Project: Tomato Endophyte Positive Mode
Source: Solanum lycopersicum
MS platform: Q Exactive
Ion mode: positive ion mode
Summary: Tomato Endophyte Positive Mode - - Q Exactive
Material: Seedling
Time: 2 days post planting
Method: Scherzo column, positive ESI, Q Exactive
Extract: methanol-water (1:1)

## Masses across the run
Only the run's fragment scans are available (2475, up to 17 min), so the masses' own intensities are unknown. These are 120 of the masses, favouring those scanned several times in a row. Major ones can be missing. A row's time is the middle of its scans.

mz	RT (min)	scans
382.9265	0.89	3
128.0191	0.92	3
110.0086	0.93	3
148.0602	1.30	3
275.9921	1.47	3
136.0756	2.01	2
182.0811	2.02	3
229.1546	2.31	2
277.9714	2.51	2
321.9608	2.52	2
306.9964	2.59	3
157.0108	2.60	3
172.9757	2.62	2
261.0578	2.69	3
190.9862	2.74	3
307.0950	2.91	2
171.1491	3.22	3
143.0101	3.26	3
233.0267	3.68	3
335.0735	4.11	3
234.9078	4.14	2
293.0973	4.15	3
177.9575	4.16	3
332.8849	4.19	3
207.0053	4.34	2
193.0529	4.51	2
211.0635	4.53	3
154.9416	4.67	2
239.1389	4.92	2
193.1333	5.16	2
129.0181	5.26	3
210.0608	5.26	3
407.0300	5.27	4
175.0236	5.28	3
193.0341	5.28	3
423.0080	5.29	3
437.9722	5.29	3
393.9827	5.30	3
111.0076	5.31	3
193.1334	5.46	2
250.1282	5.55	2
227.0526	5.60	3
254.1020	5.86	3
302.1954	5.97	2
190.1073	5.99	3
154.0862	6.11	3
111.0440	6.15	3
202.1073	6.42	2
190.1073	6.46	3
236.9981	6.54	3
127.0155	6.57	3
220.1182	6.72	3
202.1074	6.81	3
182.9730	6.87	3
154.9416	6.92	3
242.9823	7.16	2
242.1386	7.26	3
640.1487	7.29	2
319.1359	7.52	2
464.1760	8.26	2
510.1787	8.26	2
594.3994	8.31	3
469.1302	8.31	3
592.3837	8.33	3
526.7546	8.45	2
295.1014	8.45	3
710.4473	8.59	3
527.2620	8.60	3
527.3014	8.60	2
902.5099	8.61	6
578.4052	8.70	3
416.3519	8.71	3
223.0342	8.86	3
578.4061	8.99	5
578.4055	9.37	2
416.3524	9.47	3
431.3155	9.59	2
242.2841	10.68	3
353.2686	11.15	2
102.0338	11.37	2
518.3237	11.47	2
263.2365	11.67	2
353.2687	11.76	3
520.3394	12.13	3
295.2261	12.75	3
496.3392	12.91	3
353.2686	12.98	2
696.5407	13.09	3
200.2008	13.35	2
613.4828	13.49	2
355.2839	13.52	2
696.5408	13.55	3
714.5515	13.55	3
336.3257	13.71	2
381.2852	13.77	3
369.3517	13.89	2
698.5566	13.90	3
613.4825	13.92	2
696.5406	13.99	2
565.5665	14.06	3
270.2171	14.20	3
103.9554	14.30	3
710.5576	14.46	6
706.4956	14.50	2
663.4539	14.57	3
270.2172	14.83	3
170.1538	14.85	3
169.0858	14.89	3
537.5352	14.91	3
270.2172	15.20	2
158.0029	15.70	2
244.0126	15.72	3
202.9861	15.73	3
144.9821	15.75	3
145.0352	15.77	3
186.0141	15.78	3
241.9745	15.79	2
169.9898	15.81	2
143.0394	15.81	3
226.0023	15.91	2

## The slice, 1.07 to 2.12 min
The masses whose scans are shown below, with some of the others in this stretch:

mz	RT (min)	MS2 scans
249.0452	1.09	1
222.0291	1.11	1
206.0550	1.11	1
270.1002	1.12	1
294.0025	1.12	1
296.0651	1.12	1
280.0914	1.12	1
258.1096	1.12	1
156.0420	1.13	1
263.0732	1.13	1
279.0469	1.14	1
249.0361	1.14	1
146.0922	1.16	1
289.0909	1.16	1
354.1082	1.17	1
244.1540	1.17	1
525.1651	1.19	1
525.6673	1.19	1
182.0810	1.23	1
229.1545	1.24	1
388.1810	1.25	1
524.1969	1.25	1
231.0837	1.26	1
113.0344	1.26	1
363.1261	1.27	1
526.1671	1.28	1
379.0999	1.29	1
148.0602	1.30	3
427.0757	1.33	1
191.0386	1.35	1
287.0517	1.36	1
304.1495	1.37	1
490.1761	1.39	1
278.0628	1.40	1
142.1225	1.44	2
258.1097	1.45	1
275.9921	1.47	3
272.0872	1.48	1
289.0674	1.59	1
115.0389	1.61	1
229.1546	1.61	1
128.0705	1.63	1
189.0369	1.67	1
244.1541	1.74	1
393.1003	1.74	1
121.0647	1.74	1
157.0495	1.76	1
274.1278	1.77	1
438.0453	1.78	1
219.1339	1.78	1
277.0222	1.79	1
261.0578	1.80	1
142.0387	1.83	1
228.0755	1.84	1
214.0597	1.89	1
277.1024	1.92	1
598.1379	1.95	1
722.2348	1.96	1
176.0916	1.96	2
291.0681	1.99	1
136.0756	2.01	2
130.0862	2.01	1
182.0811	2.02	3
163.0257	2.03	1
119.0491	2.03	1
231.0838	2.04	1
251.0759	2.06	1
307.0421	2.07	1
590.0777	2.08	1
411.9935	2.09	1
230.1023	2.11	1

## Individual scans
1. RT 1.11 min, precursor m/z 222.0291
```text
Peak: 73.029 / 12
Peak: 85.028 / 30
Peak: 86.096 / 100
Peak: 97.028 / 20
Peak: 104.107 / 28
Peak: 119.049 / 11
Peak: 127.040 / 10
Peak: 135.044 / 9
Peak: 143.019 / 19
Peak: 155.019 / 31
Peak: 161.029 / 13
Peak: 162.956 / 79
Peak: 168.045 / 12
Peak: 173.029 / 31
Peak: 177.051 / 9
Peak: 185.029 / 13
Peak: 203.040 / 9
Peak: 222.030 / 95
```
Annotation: Likely Phosphocholine, C[N+](C)(C)CCOP(=O)([O-])O (C5H14NO4P, [M+K]+). This scan alone may not settle the call. (p = 0.86).
Annotated peaks:
- m/z 222.030 C5H14KNO4P+ (precursor)
- m/z 162.956 C2H5KO4P+ (loss of C3H9N)
- m/z 104.107 C5H14NO+ choline
- m/z 86.096 C5H12N+
Structure candidates for C5H14NO4P [M+K]+, most likely first:
- Phosphocholine, C[N+](C)(C)CCOP(=O)([O-])O 0.86
- none of these 0.14

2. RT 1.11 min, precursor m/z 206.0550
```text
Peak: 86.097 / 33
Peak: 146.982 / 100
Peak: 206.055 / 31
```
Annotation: Appears at about the same time as scan 1, and together they fit one molecule, C5H14NO4P, as [M+K]+ there and [M+Na]+ here. Likely Phosphocholine, C[N+](C)(C)CCOP(=O)([O-])O (C5H14NO4P, [M+Na]+). (p = 0.89). Class: Organic phosphoric acids and derivatives.
Annotated peaks:
- m/z 206.055 C5H14NNaO4P+ (precursor)
- m/z 146.982 C2H5NaO4P+ (loss of C3H9N)
- m/z 86.097 C5H12N+
Structure candidates for C5H14NO4P [M+Na]+, most likely first:
- Phosphocholine, C[N+](C)(C)CCOP(=O)([O-])O 0.89
- none of these 0.11

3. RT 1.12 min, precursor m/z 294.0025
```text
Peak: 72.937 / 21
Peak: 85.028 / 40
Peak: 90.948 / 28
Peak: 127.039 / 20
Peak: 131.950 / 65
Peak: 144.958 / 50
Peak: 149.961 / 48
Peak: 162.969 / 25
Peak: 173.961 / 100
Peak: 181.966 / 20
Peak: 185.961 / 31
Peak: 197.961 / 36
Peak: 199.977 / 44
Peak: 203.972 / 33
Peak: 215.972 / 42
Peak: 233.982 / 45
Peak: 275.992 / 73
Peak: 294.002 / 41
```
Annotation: Reads as inorganic or metal-containing ion. (p = 0.80)

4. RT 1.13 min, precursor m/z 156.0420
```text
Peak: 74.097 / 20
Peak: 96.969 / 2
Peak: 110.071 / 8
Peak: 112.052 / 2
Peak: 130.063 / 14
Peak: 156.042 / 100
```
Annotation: Tentative composition C5H11KNO2+. This ion alone may not settle the call.

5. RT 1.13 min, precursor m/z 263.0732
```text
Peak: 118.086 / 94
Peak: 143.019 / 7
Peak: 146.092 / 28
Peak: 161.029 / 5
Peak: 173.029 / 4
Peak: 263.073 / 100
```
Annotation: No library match. Formula: undetermined.

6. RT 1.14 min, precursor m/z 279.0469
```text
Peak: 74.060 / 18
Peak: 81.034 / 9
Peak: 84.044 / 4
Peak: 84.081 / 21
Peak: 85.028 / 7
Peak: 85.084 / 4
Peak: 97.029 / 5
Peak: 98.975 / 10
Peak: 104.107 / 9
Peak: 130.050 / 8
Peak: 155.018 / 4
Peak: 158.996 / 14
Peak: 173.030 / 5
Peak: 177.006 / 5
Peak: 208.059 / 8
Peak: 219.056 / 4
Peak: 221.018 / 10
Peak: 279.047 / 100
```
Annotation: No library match. Formula: undetermined. Fragments with one fitting formula: 97.029 C5H5O2+, 85.028 C4H5O2+, 81.034 C5H5O+, 74.060 C3H8NO+.

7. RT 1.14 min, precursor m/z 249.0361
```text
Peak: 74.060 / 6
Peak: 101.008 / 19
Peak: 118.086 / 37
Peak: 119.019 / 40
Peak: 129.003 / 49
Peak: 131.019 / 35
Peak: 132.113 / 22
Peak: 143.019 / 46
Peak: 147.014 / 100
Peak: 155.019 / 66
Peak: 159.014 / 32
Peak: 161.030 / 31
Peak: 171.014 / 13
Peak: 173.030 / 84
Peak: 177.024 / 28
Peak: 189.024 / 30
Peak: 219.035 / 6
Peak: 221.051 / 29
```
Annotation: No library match. Formula: undetermined.

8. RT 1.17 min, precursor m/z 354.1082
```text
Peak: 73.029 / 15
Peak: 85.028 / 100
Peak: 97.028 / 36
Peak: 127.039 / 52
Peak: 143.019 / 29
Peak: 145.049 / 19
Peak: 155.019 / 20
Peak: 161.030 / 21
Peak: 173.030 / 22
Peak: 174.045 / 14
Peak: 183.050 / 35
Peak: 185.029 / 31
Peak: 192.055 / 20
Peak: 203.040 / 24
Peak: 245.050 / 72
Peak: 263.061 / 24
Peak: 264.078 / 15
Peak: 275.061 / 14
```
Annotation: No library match. Formula: undetermined. Mass differences fit C6H10O5 to 192.055, C6H12O6 to 174.045. Fragments with one fitting formula: 127.039 C6H7O3+, 97.028 C5H5O2+, 85.028 C4H5O2+, 73.029 C3H5O2+.

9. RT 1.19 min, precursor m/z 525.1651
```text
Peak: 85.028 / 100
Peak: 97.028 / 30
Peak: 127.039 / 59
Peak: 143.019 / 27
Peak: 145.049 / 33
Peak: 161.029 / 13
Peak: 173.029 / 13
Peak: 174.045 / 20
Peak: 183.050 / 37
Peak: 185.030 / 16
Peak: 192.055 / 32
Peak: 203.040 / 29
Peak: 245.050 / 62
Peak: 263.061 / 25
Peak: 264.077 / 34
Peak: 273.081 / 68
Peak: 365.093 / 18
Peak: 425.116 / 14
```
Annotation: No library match. Formula: undetermined. Fragments with one fitting formula: 127.039 C6H7O3+, 97.028 C5H5O2+, 85.028 C4H5O2+.

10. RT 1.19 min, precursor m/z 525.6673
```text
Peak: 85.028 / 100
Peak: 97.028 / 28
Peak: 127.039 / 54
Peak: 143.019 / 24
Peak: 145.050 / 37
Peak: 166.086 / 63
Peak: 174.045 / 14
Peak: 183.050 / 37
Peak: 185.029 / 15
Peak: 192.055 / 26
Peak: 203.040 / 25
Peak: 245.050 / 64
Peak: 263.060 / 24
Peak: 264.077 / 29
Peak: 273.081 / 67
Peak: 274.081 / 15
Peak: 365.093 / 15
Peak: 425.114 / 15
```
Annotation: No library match. Formula: undetermined. Fragments with one fitting formula: 127.039 C6H7O3+, 97.028 C5H5O2+, 85.028 C4H5O2+.

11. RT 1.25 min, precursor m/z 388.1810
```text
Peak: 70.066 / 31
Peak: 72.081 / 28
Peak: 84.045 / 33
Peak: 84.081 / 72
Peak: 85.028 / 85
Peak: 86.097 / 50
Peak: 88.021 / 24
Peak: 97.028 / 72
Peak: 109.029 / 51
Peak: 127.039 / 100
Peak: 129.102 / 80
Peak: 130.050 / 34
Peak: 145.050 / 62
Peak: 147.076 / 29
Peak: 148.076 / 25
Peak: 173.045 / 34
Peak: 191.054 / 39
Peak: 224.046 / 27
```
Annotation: Ion formula C14H30NO11+; adduct and structure open. This scan alone may not settle the call. (p = 0.96).
Annotated peaks:
- m/z 191.054 C7H11O6+
- m/z 173.045 C7H9O5+
- m/z 145.050 C6H9O4+
- m/z 127.039 C6H7O3+
- m/z 109.029 C6H5O2+
- m/z 97.028 C5H5O2+
- m/z 85.028 C4H5O2+

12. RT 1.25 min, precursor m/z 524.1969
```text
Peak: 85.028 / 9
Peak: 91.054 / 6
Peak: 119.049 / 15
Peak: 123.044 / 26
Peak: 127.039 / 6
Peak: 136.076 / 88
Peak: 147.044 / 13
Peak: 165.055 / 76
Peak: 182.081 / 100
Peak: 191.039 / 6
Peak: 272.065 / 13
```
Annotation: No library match. Formula: undetermined. Fragments with one fitting formula: 136.076 C8H10NO+, 127.039 C6H7O3+, 123.044 C7H7O2+, 91.054 C7H7+, 85.028 C4H5O2+. Often a marker: 136.076 (tyrosine immonium); isomers are possible.

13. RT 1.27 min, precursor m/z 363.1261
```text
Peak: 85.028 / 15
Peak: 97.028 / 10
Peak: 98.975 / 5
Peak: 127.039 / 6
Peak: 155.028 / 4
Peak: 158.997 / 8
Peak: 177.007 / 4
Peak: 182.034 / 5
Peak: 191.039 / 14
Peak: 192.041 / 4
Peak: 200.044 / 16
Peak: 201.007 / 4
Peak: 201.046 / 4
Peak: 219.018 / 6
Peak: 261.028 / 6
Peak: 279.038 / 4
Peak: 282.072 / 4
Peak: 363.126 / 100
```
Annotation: Reads as calcium adduct ion (CaC13H27N2O5S+). (p = 0.63)

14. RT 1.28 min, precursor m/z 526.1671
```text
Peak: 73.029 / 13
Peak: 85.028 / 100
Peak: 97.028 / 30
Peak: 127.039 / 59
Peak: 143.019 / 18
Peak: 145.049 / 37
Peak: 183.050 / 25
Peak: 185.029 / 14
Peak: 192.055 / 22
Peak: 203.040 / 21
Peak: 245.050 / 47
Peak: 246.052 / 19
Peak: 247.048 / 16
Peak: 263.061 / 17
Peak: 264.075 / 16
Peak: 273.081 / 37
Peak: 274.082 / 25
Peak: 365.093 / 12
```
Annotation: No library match. Formula candidates: C22H28N3O12+, score 0.21; C25H29NNaO10+, score 0.13. Fragments with one fitting formula: 127.039 C6H7O3+, 97.028 C5H5O2+, 85.028 C4H5O2+, 73.029 C3H5O2+.

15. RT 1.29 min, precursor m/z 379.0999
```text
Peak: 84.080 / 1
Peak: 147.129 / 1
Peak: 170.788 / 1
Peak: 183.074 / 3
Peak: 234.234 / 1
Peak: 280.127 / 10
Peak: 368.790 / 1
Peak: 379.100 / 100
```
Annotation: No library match. Formula candidates: C19H18ClF2N2O2+, score 0.19; C18H18F2N2O3P+, score 0.11. Fragments with one fitting formula: 84.080 C5H10N+.

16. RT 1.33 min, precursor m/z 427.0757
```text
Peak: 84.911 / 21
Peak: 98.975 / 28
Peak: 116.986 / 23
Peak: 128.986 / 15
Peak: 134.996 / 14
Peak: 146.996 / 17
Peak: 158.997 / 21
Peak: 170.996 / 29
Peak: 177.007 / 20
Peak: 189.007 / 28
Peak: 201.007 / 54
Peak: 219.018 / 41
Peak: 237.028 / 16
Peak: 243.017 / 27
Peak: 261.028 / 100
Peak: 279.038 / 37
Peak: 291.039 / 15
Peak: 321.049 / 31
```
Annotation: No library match. Formula candidates: C11H25O13P2+, score 0.19.

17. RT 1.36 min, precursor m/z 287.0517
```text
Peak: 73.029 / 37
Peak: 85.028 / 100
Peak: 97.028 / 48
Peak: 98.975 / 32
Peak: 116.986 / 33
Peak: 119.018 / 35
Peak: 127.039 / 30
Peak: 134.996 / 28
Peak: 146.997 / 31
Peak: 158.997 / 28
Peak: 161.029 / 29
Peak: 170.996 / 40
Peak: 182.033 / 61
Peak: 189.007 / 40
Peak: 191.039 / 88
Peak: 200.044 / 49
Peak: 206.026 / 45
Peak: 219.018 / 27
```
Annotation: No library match. Formula: undetermined. Fragments with one fitting formula: 127.039 C6H7O3+, 97.028 C5H5O2+, 85.028 C4H5O2+, 73.029 C3H5O2+.

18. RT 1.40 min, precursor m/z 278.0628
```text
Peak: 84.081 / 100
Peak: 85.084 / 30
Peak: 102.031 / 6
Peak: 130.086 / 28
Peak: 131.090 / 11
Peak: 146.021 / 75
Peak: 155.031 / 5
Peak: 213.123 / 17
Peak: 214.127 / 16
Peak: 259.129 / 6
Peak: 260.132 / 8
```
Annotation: C11H13NNaO6+; most likely C11H13NO6 as [M+Na]+. No structure assigned. (p = 0.70).
Annotated peaks:
- m/z 155.031 C5H8NaO4+
- m/z 146.021 C6H5NNaO2+
- m/z 102.031 C5H5NNa+
- m/z 84.081 C5H10N+
Structure candidates for C11H13NO6 [M+Na]+, most likely first:
- ribosylnicotinic acid, O=C([O-])c1ccc[n+](C2OC(CO)C(O)C2O)c1 0.32
- none of these 0.68

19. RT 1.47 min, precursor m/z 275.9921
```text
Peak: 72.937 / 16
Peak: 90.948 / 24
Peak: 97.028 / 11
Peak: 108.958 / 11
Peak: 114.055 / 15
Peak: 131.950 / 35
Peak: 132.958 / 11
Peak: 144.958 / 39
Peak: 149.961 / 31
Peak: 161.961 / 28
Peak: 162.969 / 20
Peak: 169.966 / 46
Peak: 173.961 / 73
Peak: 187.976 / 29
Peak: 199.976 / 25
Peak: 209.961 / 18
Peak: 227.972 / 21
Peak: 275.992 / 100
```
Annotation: Reads as inorganic or metal-containing ion. (p = 0.80)

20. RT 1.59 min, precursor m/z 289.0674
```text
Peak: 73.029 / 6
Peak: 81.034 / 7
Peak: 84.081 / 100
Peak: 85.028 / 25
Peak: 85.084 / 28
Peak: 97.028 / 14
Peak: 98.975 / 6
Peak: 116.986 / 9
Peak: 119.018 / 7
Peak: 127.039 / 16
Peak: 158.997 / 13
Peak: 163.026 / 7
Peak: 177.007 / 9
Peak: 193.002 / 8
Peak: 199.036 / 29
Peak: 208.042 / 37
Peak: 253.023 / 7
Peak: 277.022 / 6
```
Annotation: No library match. Formula: undetermined. Fragments with one fitting formula: 127.039 C6H7O3+, 97.028 C5H5O2+, 85.028 C4H5O2+, 84.081 C5H10N+, 81.034 C5H5O+, 73.029 C3H5O2+. Often a marker: 84.081 (lysine or pipecolate immonium); isomers are possible.

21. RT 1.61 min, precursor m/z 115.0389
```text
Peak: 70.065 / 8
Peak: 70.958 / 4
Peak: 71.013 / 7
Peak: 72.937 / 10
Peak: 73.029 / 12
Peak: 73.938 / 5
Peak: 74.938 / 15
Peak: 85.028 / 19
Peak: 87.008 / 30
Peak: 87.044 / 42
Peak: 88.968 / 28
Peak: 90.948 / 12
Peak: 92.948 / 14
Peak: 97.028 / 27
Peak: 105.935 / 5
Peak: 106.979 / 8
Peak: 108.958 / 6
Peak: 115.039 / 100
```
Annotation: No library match. Formula: undetermined. Mass differences fit H2O to 97.028, CO to 87.044, C2H4 to 87.008, CH2O to 85.028. Fragments with one fitting formula: 97.028 C5H5O2+, 87.044 C4H7O2+, 87.008 C3H3O3+, 85.028 C4H5O2+, 73.029 C3H5O2+, 71.013 C3H3O2+.

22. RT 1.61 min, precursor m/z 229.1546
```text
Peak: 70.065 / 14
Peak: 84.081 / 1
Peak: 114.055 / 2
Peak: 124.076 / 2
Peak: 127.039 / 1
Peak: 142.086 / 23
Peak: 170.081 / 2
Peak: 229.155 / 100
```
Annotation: Tentatively Tmap, CC(C(=O)N1CCCC1C(=O)[O-])[N+](C)(C)C (C11H21N2O3, [M]+). (p = 0.69). Class: Carboxylic acids and derivatives.
Annotated peaks:
- m/z 229.155 C11H21N2O3+ (precursor)
- m/z 170.081 C8H12NO3+ (loss of C3H9N)
- m/z 142.086 C7H12NO2+ (loss of C4H9NO)
- m/z 127.039 C6H7O3+
- m/z 124.076 C7H10NO+
- m/z 114.055 C5H8NO2+
- m/z 84.081 C5H10N+
- m/z 70.065 C4H8N+
Structure candidates for C11H20N2O3 [M]+, most likely first:
- Tmap, CC(C(=O)N1CCCC1C(=O)[O-])[N+](C)(C)C 0.69
- none of these 0.31

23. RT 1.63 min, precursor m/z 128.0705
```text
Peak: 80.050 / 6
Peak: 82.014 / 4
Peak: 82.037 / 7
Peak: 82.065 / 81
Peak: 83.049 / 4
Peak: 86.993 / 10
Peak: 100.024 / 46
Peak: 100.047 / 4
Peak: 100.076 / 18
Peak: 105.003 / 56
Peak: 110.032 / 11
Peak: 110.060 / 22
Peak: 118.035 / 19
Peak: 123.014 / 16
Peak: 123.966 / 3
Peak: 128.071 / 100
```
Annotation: Ion formula C6H10NO2+; adduct and structure open.

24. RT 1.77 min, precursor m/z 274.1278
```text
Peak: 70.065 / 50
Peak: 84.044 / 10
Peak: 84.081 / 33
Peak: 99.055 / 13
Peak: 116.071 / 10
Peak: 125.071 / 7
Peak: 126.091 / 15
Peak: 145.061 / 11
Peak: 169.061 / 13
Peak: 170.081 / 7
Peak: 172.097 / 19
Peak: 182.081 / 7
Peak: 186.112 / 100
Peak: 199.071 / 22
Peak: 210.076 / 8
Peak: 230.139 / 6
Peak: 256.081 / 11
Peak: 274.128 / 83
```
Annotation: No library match. Formula candidates: C12H20NO6+, score 0.87. Top candidate: [M+H]+ of C12H19NO6. Assuming C12H20NO6+: assigned ions: 230.139 C11H20NO4+, 210.076 C10H12NO4+, 186.112 C9H16NO3+, 182.081 C9H12NO3+, 172.097 C8H14NO3+, 170.081 C8H12NO3+, 126.091 C7H12NO+, 116.071 C5H10NO2+, 84.081 C5H10N+, 84.044 C4H6NO+, 70.065 C4H8N+.

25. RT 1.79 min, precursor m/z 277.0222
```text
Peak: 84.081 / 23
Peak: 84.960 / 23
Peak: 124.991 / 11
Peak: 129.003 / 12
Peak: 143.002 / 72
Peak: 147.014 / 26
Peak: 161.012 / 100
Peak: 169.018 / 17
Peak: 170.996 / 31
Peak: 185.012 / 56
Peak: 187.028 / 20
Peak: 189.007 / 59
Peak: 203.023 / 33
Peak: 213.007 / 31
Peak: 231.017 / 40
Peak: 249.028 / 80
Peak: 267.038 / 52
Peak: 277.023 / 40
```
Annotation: Reads as metal adduct ion. (p = 0.77)

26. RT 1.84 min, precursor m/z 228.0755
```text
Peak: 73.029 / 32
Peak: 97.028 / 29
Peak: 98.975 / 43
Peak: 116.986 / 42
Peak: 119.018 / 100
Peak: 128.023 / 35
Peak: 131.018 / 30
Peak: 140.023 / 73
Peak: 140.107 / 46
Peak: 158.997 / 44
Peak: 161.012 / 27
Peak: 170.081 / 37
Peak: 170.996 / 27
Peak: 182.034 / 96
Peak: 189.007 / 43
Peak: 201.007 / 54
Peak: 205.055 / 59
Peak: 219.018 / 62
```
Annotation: Reads as calcium adduct ion (CaC6H17N2O3Na+). (p = 0.52)

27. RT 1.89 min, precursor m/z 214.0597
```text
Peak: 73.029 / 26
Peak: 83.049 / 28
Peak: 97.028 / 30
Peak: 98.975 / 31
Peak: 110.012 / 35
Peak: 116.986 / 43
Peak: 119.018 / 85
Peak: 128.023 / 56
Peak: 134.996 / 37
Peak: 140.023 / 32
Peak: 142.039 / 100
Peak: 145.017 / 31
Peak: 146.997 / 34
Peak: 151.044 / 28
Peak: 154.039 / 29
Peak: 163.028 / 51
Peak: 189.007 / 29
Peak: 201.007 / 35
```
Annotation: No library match. Formula: undetermined. Mass differences fit C2H4O2 to 154.039. Fragments with one fitting formula: 97.028 C5H5O2+, 83.049 C5H7O+, 73.029 C3H5O2+.

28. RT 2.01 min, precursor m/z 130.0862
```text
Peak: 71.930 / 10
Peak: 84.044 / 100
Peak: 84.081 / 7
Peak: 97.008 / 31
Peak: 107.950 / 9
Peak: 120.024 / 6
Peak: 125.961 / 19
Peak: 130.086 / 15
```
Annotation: C6H12NO2+; most likely C6H11NO2 as [M+H]+. No structure assigned. This scan alone may not settle the call. (p = 0.81).
Annotated peaks:
- m/z 130.086 C6H12NO2+ (precursor)
- m/z 84.081 C5H10N+ (loss of CH2O2)
- m/z 84.044 C4H6NO+ (loss of C2H6O)

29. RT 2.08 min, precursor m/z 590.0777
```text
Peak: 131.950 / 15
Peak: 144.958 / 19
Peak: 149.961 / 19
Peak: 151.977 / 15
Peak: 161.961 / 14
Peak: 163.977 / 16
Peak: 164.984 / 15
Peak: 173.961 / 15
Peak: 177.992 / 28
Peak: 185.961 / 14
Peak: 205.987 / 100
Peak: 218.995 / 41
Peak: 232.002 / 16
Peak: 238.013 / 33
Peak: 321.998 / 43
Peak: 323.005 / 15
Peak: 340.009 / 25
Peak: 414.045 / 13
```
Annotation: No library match. Formula candidates: C17H26N3O16P2+, score 0.83. Top candidate: [M+H]+ of C17H25N3O16P2. Mass differences fit C6H8O6 to 414.045.

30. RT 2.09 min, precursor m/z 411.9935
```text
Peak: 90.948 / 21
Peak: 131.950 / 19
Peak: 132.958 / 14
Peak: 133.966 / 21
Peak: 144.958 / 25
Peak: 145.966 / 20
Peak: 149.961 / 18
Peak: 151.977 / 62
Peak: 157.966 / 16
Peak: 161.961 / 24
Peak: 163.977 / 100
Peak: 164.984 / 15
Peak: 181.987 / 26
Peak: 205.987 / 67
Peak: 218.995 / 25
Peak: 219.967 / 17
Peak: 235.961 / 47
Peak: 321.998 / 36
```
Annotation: Reads as inorganic or metal-containing ion. (p = 0.80)

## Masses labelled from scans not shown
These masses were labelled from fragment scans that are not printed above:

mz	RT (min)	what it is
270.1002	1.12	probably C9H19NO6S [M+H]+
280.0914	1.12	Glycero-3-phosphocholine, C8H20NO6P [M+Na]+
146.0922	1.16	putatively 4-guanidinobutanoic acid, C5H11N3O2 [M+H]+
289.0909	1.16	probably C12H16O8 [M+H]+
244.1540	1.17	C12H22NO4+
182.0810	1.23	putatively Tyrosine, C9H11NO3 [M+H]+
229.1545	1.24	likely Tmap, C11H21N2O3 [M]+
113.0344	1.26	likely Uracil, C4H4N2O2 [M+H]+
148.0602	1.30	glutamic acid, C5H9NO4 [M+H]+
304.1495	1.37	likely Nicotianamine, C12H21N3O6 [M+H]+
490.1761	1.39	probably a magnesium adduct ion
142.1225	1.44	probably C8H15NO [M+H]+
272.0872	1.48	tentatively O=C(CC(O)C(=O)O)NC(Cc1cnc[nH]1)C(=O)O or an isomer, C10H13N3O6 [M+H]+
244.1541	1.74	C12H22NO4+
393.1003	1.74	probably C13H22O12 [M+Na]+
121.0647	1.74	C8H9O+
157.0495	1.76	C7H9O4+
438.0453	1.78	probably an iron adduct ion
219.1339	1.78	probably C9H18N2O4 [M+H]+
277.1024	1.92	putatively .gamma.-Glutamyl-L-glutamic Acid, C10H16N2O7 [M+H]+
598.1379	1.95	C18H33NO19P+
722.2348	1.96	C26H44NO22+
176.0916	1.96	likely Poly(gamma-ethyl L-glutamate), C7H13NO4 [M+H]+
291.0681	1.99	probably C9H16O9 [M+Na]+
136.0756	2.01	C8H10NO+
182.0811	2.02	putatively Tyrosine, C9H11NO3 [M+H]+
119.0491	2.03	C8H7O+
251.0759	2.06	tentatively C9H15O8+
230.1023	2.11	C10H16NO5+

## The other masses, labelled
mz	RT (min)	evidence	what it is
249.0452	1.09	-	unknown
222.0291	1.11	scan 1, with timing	probably [M+K]+ of the molecule that gives 206.0550 (likely Phosphocholine)
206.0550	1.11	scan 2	likely Phosphocholine, C5H14NO4P [M+Na]+
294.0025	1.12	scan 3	probably an inorganic or metal-containing ion
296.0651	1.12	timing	probably [M+K]+ of the molecule that gives 280.0914 (Glycero-3-phosphocholine)
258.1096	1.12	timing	probably [M+H]+ of the molecule that gives 280.0914 (Glycero-3-phosphocholine)
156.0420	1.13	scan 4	tentatively C5H11KNO2+
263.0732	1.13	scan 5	unknown
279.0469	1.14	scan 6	unknown
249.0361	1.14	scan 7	unknown
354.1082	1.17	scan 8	unknown
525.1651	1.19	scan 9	unknown
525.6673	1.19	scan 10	unknown
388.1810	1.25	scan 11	probably C14H30NO11+
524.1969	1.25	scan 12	unknown
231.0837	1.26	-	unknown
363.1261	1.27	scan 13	probably a calcium adduct ion
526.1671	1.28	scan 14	unknown
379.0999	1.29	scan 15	unknown
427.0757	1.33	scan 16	unknown
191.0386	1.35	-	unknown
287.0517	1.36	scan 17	unknown
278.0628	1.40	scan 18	probably C11H13NO6 [M+Na]+
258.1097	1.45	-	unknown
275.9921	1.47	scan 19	probably an inorganic or metal-containing ion
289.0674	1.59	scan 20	unknown
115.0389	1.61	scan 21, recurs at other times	unknown (perhaps background, or a peak's tail)
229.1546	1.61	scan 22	tentatively Tmap, C11H21N2O3 [M]+
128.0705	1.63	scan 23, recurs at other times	probably C6H10NO2+ (perhaps background, or a peak's tail)
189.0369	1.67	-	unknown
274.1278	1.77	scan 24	unknown
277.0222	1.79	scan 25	probably a metal adduct ion
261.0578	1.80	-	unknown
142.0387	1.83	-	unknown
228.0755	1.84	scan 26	probably a calcium adduct ion
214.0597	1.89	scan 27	unknown
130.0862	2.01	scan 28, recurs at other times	probably C6H11NO2 [M+H]+ (perhaps background, or a peak's tail)
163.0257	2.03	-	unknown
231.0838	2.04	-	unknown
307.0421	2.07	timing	probably [M+K]+ of the molecule that gives 291.0681 (C9H16O9)
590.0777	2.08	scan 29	unknown
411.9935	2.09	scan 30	probably an inorganic or metal-containing ion

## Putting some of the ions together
- At 1.11 min, 2 masses probably come from one molecule, likely Phosphocholine (C5H14NO4P): 206.0550 [M+Na]+ and 222.0291 [M+K]+.
- At 1.12 min, 3 masses probably come from one molecule, Glycero-3-phosphocholine (C8H20NO6P): 280.0914 [M+Na]+, 258.1096 [M+H]+ and 296.0651 [M+K]+.
- At 1.99 min, 2 masses probably come from one molecule, C9H16O9: 291.0681 [M+Na]+ and 307.0421 [M+K]+.